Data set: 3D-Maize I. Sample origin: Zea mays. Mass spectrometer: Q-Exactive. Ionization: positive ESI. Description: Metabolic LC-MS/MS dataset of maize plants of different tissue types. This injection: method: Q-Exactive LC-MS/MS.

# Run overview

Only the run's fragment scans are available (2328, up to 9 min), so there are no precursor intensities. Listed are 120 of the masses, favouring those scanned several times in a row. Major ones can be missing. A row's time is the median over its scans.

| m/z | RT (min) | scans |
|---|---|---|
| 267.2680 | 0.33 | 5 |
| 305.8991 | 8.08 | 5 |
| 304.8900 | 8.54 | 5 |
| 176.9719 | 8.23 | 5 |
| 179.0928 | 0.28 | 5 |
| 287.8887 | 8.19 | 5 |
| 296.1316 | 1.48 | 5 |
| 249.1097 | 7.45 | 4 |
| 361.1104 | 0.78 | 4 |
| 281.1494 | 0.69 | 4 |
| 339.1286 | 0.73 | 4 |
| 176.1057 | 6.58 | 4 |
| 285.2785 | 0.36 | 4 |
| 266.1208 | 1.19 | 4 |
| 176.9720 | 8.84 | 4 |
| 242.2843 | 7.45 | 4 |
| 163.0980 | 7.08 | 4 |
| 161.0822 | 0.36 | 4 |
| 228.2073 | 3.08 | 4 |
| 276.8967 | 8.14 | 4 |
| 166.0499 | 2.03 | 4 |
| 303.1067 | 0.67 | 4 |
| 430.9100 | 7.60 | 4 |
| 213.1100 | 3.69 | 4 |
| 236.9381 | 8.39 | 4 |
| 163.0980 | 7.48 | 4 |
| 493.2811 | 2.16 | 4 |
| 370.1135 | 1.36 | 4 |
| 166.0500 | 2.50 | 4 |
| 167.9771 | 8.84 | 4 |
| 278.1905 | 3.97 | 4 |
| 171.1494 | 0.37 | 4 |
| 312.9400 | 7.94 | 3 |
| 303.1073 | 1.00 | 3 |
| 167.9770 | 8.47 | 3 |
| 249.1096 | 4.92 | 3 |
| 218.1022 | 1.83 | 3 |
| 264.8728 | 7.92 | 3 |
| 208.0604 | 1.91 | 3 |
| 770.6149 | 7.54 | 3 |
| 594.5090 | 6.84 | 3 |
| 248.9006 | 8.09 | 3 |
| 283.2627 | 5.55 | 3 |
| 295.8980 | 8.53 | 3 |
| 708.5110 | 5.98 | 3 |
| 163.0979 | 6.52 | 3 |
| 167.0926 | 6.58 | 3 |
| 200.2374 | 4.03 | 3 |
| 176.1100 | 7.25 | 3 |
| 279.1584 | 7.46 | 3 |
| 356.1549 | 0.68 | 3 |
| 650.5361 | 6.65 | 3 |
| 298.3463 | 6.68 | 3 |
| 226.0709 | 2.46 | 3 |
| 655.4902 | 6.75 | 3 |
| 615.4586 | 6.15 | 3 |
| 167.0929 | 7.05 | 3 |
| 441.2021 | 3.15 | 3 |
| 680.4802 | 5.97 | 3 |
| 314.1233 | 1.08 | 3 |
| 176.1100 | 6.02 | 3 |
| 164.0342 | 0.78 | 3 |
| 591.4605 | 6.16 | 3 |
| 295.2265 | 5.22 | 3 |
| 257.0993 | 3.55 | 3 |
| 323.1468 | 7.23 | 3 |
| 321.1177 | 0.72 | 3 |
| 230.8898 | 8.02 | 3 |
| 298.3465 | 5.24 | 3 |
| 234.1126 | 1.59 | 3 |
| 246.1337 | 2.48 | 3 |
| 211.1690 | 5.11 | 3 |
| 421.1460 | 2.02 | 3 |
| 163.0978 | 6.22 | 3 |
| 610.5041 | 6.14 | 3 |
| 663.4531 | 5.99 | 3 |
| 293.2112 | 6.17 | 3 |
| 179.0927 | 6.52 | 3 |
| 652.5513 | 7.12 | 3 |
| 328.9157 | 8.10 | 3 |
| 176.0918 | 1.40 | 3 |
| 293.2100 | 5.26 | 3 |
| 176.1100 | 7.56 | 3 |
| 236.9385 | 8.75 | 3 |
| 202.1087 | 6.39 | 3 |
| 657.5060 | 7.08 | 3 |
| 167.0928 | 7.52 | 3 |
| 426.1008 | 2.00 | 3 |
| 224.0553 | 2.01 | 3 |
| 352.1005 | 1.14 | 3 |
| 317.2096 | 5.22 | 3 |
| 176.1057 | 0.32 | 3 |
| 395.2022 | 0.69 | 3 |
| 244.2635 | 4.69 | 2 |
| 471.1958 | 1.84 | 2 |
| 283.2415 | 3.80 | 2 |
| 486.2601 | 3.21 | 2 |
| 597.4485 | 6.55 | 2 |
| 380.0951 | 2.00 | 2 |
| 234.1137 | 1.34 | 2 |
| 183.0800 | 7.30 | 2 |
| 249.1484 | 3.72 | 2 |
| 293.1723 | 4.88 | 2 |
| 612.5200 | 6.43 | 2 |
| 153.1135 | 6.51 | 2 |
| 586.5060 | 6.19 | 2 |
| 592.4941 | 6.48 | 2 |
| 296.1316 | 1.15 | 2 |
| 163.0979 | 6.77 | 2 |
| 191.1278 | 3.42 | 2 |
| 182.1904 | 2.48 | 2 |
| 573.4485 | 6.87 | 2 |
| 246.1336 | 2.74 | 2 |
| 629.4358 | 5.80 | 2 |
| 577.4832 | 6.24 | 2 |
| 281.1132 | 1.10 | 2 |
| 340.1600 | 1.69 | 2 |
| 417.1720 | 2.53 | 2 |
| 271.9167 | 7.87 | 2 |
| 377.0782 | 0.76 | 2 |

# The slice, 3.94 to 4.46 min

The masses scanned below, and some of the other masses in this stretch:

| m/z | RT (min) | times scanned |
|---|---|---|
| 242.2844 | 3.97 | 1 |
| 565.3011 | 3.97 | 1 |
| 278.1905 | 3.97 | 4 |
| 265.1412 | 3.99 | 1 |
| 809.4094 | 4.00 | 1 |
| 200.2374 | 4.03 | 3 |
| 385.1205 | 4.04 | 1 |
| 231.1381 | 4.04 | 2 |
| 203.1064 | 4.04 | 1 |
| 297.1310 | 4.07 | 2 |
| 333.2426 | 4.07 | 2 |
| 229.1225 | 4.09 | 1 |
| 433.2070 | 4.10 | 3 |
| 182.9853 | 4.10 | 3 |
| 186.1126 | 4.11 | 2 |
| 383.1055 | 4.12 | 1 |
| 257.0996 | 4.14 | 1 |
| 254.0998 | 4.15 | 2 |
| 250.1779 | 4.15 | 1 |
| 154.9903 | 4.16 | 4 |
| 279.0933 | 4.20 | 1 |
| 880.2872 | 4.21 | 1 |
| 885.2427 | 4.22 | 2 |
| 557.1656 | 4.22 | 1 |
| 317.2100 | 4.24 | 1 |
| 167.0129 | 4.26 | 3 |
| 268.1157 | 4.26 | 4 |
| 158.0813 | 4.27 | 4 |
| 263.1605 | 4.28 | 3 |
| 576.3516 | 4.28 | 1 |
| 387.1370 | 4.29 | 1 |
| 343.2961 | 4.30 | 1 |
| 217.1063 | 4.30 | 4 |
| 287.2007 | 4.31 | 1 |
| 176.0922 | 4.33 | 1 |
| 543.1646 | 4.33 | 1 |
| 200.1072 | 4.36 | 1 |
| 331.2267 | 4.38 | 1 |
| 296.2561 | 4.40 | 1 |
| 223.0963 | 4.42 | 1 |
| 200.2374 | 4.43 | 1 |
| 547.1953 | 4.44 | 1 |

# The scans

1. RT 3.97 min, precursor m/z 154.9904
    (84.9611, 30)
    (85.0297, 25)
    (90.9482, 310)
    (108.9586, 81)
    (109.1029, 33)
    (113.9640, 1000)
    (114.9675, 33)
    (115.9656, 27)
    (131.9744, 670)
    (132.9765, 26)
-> Likely inorganic or metal-containing ion. Confidence 0.80.

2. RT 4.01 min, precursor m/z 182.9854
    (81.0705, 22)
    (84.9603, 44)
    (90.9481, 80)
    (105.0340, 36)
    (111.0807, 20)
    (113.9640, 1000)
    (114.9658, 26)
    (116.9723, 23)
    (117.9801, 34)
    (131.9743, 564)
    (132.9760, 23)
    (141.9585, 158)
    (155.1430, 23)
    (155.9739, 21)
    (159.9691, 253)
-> Likely inorganic or metal-containing ion. Confidence 0.80.

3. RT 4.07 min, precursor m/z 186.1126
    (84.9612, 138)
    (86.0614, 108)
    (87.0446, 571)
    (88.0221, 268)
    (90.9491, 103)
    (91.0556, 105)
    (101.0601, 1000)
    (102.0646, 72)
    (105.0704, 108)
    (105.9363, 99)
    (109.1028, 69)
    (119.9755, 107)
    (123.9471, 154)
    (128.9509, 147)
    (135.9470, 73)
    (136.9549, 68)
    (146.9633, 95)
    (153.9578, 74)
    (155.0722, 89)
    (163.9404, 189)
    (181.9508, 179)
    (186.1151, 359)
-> Ion formula probably C9H16NO3+. Confidence 0.78.
Fragment ions:
  186.1151 C9H16NO3+ precursor
  105.0704 C8H9+
  101.0601 C5H9O2+ loss of C4H7NO
  87.0446 C4H7O2+ loss of C5H9NO

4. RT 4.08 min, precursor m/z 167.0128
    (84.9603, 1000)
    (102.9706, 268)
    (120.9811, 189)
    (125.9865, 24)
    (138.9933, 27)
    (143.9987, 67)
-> Likely inorganic or metal-containing ion. Confidence 0.80.

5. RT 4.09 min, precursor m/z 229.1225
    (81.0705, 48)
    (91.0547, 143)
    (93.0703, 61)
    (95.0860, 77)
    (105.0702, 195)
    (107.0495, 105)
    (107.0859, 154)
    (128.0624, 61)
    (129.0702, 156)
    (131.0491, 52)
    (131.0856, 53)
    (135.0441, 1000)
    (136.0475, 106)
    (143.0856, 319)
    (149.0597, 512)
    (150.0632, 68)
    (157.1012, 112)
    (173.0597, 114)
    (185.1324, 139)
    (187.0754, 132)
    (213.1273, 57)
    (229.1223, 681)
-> Composition C15H17O2+; not identified further. Confidence 0.99.
Fragment ions:
  229.1223 C15H17O2+ precursor
  187.0754 C12H11O2+ loss of C3H6
  185.1324 C14H17+ loss of CO2
  173.0597 C11H9O2+ loss of C4H8
  157.1012 C12H13+ loss of C3H4O2
  149.0597 C9H9O2+ loss of C6H8
  143.0856 C11H11+ loss of C4H6O2
  135.0441 C8H7O2+ loss of C7H10
  131.0856 C10H11+ loss of C5H6O2
  131.0491 C9H7O+ loss of C6H10O
  129.0702 C10H9+
  107.0859 C8H11+
  107.0495 C7H7O+
  105.0702 C8H9+
  95.0860 C7H11+
  93.0703 C7H9+
  91.0547 C7H7+
  81.0705 C6H9+

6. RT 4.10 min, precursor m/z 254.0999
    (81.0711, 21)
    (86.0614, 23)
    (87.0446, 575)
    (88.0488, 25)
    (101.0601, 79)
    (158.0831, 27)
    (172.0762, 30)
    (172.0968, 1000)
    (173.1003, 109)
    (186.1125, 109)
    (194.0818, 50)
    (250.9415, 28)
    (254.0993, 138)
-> Tentatively 2-[acetyl(2-acetyloxyethyl)amino]ethyl acetate, CC(=O)OCCN(CCOC(C)=O)C(C)=O (C10H17NO5, [M+Na]+). Confidence 0.65. Likely class: Carboxylic acids and derivatives.
Structure candidates for C10H17NO5 [M+Na]+, most likely first:
  65% 2-[acetyl(2-acetyloxyethyl)amino]ethyl acetate, CC(=O)OCCN(CCOC(C)=O)C(C)=O
  35% other
Fragment ions:
  254.0993 C10H17NNaO5+ precursor
  194.0818 C10H12NO3+
  186.1125 C9H16NO3+ loss of CHNaO2
  172.0968 C8H14NO3+ loss of C2H3NaO2
  101.0601 C5H9O2+
  87.0446 C4H7O2+

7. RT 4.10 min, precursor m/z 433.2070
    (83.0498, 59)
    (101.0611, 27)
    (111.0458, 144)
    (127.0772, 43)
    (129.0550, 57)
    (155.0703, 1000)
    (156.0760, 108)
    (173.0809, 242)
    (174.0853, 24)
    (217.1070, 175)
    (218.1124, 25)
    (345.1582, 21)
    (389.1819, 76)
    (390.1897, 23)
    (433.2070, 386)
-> Tentatively 1,4,7,14,17,20-hexaoxacyclohexacosane-8,13,21,26-tetrone, O=C1CCCCC(=O)OCCOCCOC(=O)CCCCC(=O)OCCOCCO1 (C20H32O10, [M+H]+). Confidence 0.67. Likely class: Carboxylic acids and derivatives.
Structure candidates for C20H32O10 [M+H]+, most likely first:
  67% 1,4,7,14,17,20-hexaoxacyclohexacosane-8,13,21,26-tetrone, O=C1CCCCC(=O)OCCOCCOC(=O)CCCCC(=O)OCCOCCO1
  33% other
Fragment ions:
  433.2070 C20H33O10+ precursor
  389.1819 C18H29O9+ loss of C2H4O
  217.1070 C10H17O5+
  173.0809 C8H13O4+
  155.0703 C8H11O3+
  129.0550 C6H9O3+
  83.0498 C5H7O+

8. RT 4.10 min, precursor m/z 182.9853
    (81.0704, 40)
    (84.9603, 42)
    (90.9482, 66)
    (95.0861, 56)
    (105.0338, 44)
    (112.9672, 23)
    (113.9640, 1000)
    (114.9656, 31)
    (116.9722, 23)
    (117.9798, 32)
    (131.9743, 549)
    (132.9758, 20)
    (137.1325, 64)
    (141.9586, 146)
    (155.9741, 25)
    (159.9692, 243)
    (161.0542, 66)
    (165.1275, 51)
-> Likely inorganic or metal-containing ion. Confidence 0.80.

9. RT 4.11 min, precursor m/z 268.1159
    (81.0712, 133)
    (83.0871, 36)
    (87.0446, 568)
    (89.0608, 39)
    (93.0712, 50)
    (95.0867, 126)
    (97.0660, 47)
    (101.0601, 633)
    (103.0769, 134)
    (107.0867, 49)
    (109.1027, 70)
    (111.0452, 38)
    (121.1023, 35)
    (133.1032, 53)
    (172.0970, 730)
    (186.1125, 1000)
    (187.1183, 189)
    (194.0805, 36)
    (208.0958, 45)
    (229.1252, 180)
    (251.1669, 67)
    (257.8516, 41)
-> Ion formula probably C11H19NNaO5+. Another ion of the same compound would help confirm this. Confidence 0.77.
Fragment ions:
  208.0958 C9H15NNaO3+ loss of C2H4O2
  186.1125 C9H16NO3+ loss of C2H3NaO2
  172.0970 C8H14NO3+ loss of C3H5NaO2
  107.0867 C8H11+
  101.0601 C5H9O2+
  97.0660 C6H9O+
  95.0867 C7H11+
  87.0446 C4H7O2+

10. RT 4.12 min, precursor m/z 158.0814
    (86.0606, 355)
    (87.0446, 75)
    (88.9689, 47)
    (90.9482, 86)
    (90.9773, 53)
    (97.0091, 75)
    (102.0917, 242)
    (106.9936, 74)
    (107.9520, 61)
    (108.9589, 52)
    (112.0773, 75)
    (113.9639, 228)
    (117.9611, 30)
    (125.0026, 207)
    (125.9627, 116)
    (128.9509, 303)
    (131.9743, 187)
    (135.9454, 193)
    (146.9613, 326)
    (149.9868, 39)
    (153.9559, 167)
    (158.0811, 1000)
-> Ion formula probably C7H12NO3+. Another ion of the same compound would help confirm this.

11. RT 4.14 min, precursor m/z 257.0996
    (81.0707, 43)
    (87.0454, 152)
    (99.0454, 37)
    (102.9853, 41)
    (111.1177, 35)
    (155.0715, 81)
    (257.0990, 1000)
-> Ion formula probably C10H18NaO6+.

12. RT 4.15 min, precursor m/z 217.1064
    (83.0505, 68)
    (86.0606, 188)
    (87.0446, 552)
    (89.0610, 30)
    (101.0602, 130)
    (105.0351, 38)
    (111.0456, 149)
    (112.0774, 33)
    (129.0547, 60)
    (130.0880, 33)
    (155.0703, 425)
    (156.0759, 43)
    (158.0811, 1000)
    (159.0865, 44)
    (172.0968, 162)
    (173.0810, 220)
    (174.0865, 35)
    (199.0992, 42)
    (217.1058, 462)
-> Ion formula probably C9H14N4NaO+. This spectrum alone may not be enough to confirm it.

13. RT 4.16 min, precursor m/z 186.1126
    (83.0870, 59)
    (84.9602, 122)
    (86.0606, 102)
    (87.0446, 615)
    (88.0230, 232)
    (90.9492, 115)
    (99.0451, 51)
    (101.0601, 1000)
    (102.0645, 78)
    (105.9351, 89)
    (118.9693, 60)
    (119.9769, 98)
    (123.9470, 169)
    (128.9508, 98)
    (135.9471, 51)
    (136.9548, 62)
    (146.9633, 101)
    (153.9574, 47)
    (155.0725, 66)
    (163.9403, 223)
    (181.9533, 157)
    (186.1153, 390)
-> Ion formula probably C9H16NO3+. Confidence 0.78.
Fragment ions:
  101.0601 C5H9O2+ loss of C4H7NO
  99.0451 C5H7O2+ loss of C4H9NO
  87.0446 C4H7O2+ loss of C5H9NO
  86.0606 C4H8NO+

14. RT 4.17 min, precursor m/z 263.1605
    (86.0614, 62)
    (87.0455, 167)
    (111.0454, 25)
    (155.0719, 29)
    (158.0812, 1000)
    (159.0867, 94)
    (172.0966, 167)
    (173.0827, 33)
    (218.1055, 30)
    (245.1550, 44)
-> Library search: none. Formula candidates: C11H23N2O5+ 0.37. Neutral losses: C3H9NO2 to 172.0966.

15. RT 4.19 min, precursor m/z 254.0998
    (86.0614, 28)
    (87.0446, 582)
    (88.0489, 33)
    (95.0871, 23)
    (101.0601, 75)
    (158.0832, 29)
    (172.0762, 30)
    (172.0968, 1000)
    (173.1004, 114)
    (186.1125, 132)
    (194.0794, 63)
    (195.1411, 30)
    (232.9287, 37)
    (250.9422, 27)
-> Tentatively 2-[acetyl(2-acetyloxyethyl)amino]ethyl acetate, CC(=O)OCCN(CCOC(C)=O)C(C)=O (C10H17NO5, [M+Na]+). Confidence 0.64. Likely class: Carboxylic acids and derivatives.
Structure candidates for C10H17NO5 [M+Na]+, most likely first:
  64% 2-[acetyl(2-acetyloxyethyl)amino]ethyl acetate, CC(=O)OCCN(CCOC(C)=O)C(C)=O
  36% other
Fragment ions:
  194.0794 C8H13NNaO3+ loss of C2H4O2
  186.1125 C9H16NO3+ loss of CHNaO2
  172.0968 C8H14NO3+ loss of C2H3NaO2
  101.0601 C5H9O2+
  87.0446 C4H7O2+

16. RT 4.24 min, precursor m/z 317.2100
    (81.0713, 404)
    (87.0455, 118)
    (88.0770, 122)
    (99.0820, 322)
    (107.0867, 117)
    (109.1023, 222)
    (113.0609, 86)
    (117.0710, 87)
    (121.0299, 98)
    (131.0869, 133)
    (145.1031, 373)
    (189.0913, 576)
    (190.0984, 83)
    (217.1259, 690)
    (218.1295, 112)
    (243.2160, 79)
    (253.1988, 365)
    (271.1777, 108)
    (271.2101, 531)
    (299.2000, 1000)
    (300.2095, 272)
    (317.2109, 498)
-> Ion formula probably C20H29O3+.

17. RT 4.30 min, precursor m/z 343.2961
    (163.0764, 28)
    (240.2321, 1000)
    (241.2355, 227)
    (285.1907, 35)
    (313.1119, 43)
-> Composition C19H39N2O3+; not identified further. Confidence 1.00. Likely class: Carboxylic acids and derivatives.
Fragment ions:
  240.2321 C15H30NO+

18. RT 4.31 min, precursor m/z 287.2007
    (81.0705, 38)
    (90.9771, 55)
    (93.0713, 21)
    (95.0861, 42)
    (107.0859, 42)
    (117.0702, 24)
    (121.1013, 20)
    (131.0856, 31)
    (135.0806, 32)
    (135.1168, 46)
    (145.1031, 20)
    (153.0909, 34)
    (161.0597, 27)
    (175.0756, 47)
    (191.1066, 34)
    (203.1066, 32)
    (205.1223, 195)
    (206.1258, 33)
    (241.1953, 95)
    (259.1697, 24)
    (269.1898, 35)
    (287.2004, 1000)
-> Composition C19H27O2+; not identified further. Confidence 0.99.
Structure candidates for C19H26O2 [M+H]+, most likely first:
  13% CC1(C)CCCC2(C)C3CC4OC(=O)C=C4C=C3CCC12
  87% other
Fragment ions:
  287.2004 C19H27O2+ precursor
  269.1898 C19H25O+ loss of H2O
  259.1697 C17H23O2+ loss of C2H4
  241.1953 C18H25+ loss of CH2O2
  205.1223 C13H17O2+ loss of C6H10
  203.1066 C13H15O2+ loss of C6H12
  191.1066 C12H15O2+ loss of C7H12
  175.0756 C11H11O2+
  161.0597 C10H9O2+
  153.0909 C9H13O2+
  135.1168 C10H15+
  135.0806 C9H11O+
  131.0856 C10H11+
  121.1013 C9H13+
  117.0702 C9H9+
  107.0859 C8H11+
  95.0861 C7H11+
  81.0705 C6H9+

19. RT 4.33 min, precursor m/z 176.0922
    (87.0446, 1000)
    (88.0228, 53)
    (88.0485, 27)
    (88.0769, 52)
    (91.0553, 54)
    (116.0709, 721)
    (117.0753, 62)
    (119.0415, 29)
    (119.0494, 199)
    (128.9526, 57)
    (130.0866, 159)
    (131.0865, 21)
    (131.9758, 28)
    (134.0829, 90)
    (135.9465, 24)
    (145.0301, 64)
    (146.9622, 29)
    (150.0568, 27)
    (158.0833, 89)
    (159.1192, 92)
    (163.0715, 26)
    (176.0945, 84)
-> Ion C7H14NO4+, likely [M+H]+ of C7H13NO4; structure open. Confidence 0.98. Likely class: Carboxylic acids and derivatives.
Fragment ions:
  130.0866 C6H12NO2+ loss of CH2O2
  116.0709 C5H10NO2+ loss of C2H4O2
  88.0769 C4H10NO+ loss of C3H4O3
  87.0446 C4H7O2+ loss of C3H7NO2

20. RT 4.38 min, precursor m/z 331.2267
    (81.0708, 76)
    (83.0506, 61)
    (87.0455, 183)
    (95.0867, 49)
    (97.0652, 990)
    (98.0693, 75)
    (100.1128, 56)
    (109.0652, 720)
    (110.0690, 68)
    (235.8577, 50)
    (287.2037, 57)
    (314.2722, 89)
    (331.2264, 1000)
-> Composition C21H31O3+; not identified further. Confidence 0.98. Likely class: Steroids and steroid derivatives. A better scan would help confirm this.
Structure candidates for C21H30O3 [M+H]+, most likely first:
  24% hydroxyprogesterone, CC(=O)C1(O)CCC2C3CCC4=CC(=O)CCC4(C)C3CCC21C
  11% 16alpha-hydroxyprogesterone, CC(=O)C1C(O)CC2C3CCC4=CC(=O)CCC4(C)C3CCC21C
  5% CC(O)C1CCC23OC2(CCC2C3CCC3=CC(=O)CCC32C)C1
  3% CCC12CCC3C(CCC4=CC(=O)CCC43C)C1CCC2C(=O)O
  57% other
Fragment ions:
  331.2264 C21H31O3+ precursor
  109.0652 C7H9O+
  97.0652 C6H9O+
  95.0867 C7H11+
  81.0708 C6H9+

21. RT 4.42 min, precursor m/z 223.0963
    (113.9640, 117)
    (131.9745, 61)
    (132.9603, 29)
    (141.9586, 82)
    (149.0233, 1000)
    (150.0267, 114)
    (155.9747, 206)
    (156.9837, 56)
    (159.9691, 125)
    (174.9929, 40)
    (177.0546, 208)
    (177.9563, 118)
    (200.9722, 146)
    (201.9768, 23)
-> Best structure, with high confidence: Diethyl phthalate, CCOC(=O)c1ccccc1C(=O)OCC (C12H14O4, [M+H]+). Confidence 0.94. Likely class: Benzene and substituted derivatives.
Structure candidates for C12H14O4 [M+H]+, most likely first:
  94% Diethyl phthalate, CCOC(=O)c1ccccc1C(=O)OCC
  6% other
Fragment ions:
  177.0546 C10H9O3+ loss of C2H6O
  149.0233 C8H5O3+ loss of C4H10O

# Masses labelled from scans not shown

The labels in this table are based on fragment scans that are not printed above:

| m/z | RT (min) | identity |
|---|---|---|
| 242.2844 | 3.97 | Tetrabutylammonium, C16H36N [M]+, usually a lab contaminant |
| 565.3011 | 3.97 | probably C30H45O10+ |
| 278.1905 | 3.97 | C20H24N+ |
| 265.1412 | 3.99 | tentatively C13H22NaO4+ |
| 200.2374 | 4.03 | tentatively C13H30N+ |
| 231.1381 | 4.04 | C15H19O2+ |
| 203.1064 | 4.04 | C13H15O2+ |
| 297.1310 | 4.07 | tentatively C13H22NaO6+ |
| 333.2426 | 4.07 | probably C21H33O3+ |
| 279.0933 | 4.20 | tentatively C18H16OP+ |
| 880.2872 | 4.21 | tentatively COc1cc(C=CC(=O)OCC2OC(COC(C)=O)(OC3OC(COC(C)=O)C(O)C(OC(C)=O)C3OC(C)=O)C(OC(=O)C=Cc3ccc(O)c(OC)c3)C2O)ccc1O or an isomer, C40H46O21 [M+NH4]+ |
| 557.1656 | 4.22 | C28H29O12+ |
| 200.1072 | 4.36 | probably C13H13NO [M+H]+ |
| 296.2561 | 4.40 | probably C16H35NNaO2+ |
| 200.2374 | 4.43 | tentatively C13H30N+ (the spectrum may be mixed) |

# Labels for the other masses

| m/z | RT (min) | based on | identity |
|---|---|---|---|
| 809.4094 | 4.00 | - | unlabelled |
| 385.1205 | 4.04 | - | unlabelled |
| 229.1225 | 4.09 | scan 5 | C15H17O2+ |
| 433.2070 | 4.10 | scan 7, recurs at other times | tentatively 1,4,7,14,17,20-hexaoxacyclohexacosane-8,13,21,26-tetrone, C20H32O10 [M+H]+, usually a lab contaminant (perhaps background, or a peak's tail) |
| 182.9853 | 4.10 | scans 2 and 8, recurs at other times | probably an inorganic or metal-containing ion (perhaps background, or a peak's tail) |
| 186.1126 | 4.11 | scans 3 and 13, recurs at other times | tentatively C9H16NO3+ (perhaps background, or a peak's tail) |
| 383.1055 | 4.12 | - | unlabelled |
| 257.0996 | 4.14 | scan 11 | tentatively C10H18NaO6+ |
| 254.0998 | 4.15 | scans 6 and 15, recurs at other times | tentatively 2-[acetyl(2-acetyloxyethyl)amino]ethyl acetate, C10H17NO5 [M+Na]+, usually a lab contaminant (perhaps background, or a peak's tail) |
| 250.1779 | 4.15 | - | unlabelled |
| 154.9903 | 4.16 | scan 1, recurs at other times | probably an inorganic or metal-containing ion (perhaps background, or a peak's tail) |
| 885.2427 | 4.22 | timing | probably [M+Na]+ of the molecule that gives 880.2872 (C40H46O21) |
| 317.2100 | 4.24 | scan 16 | tentatively C20H29O3+ |
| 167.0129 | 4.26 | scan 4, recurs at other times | probably an inorganic or metal-containing ion (perhaps background, or a peak's tail) |
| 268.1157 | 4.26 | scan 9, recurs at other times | tentatively C11H19NNaO5+ (perhaps background, or a peak's tail) |
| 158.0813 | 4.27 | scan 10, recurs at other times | tentatively C7H12NO3+ (perhaps background, or a peak's tail) |
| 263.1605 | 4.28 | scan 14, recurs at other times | unlabelled (perhaps background, or a peak's tail) |
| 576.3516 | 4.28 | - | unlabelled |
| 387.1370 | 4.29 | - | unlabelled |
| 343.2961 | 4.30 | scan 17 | C19H39N2O3+ |
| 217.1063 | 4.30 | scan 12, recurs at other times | tentatively C9H14N4NaO+ (perhaps background, or a peak's tail) |
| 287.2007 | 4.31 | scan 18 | C19H27O2+ |
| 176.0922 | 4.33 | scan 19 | probably C7H13NO4 [M+H]+ |
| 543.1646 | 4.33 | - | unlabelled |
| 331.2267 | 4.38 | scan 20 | probably C21H31O3+ |
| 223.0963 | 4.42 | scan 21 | Diethyl phthalate, C12H14O4 [M+H]+, usually a lab contaminant |
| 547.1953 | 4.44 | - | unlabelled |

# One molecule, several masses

- At 4.21 min, 2 masses probably come from one molecule, tentatively COc1cc(C=CC(=O)OCC2OC(COC(C)=O)(OC3OC(COC(C)=O)C(O)C(OC(C)=O)C3OC(C)=O)C(OC(=O)C=Cc3ccc(O)c(OC)c3)C2O)ccc1O or an isomer (C40H46O21): 880.2872 [M+NH4]+ and 885.2427 [M+Na]+.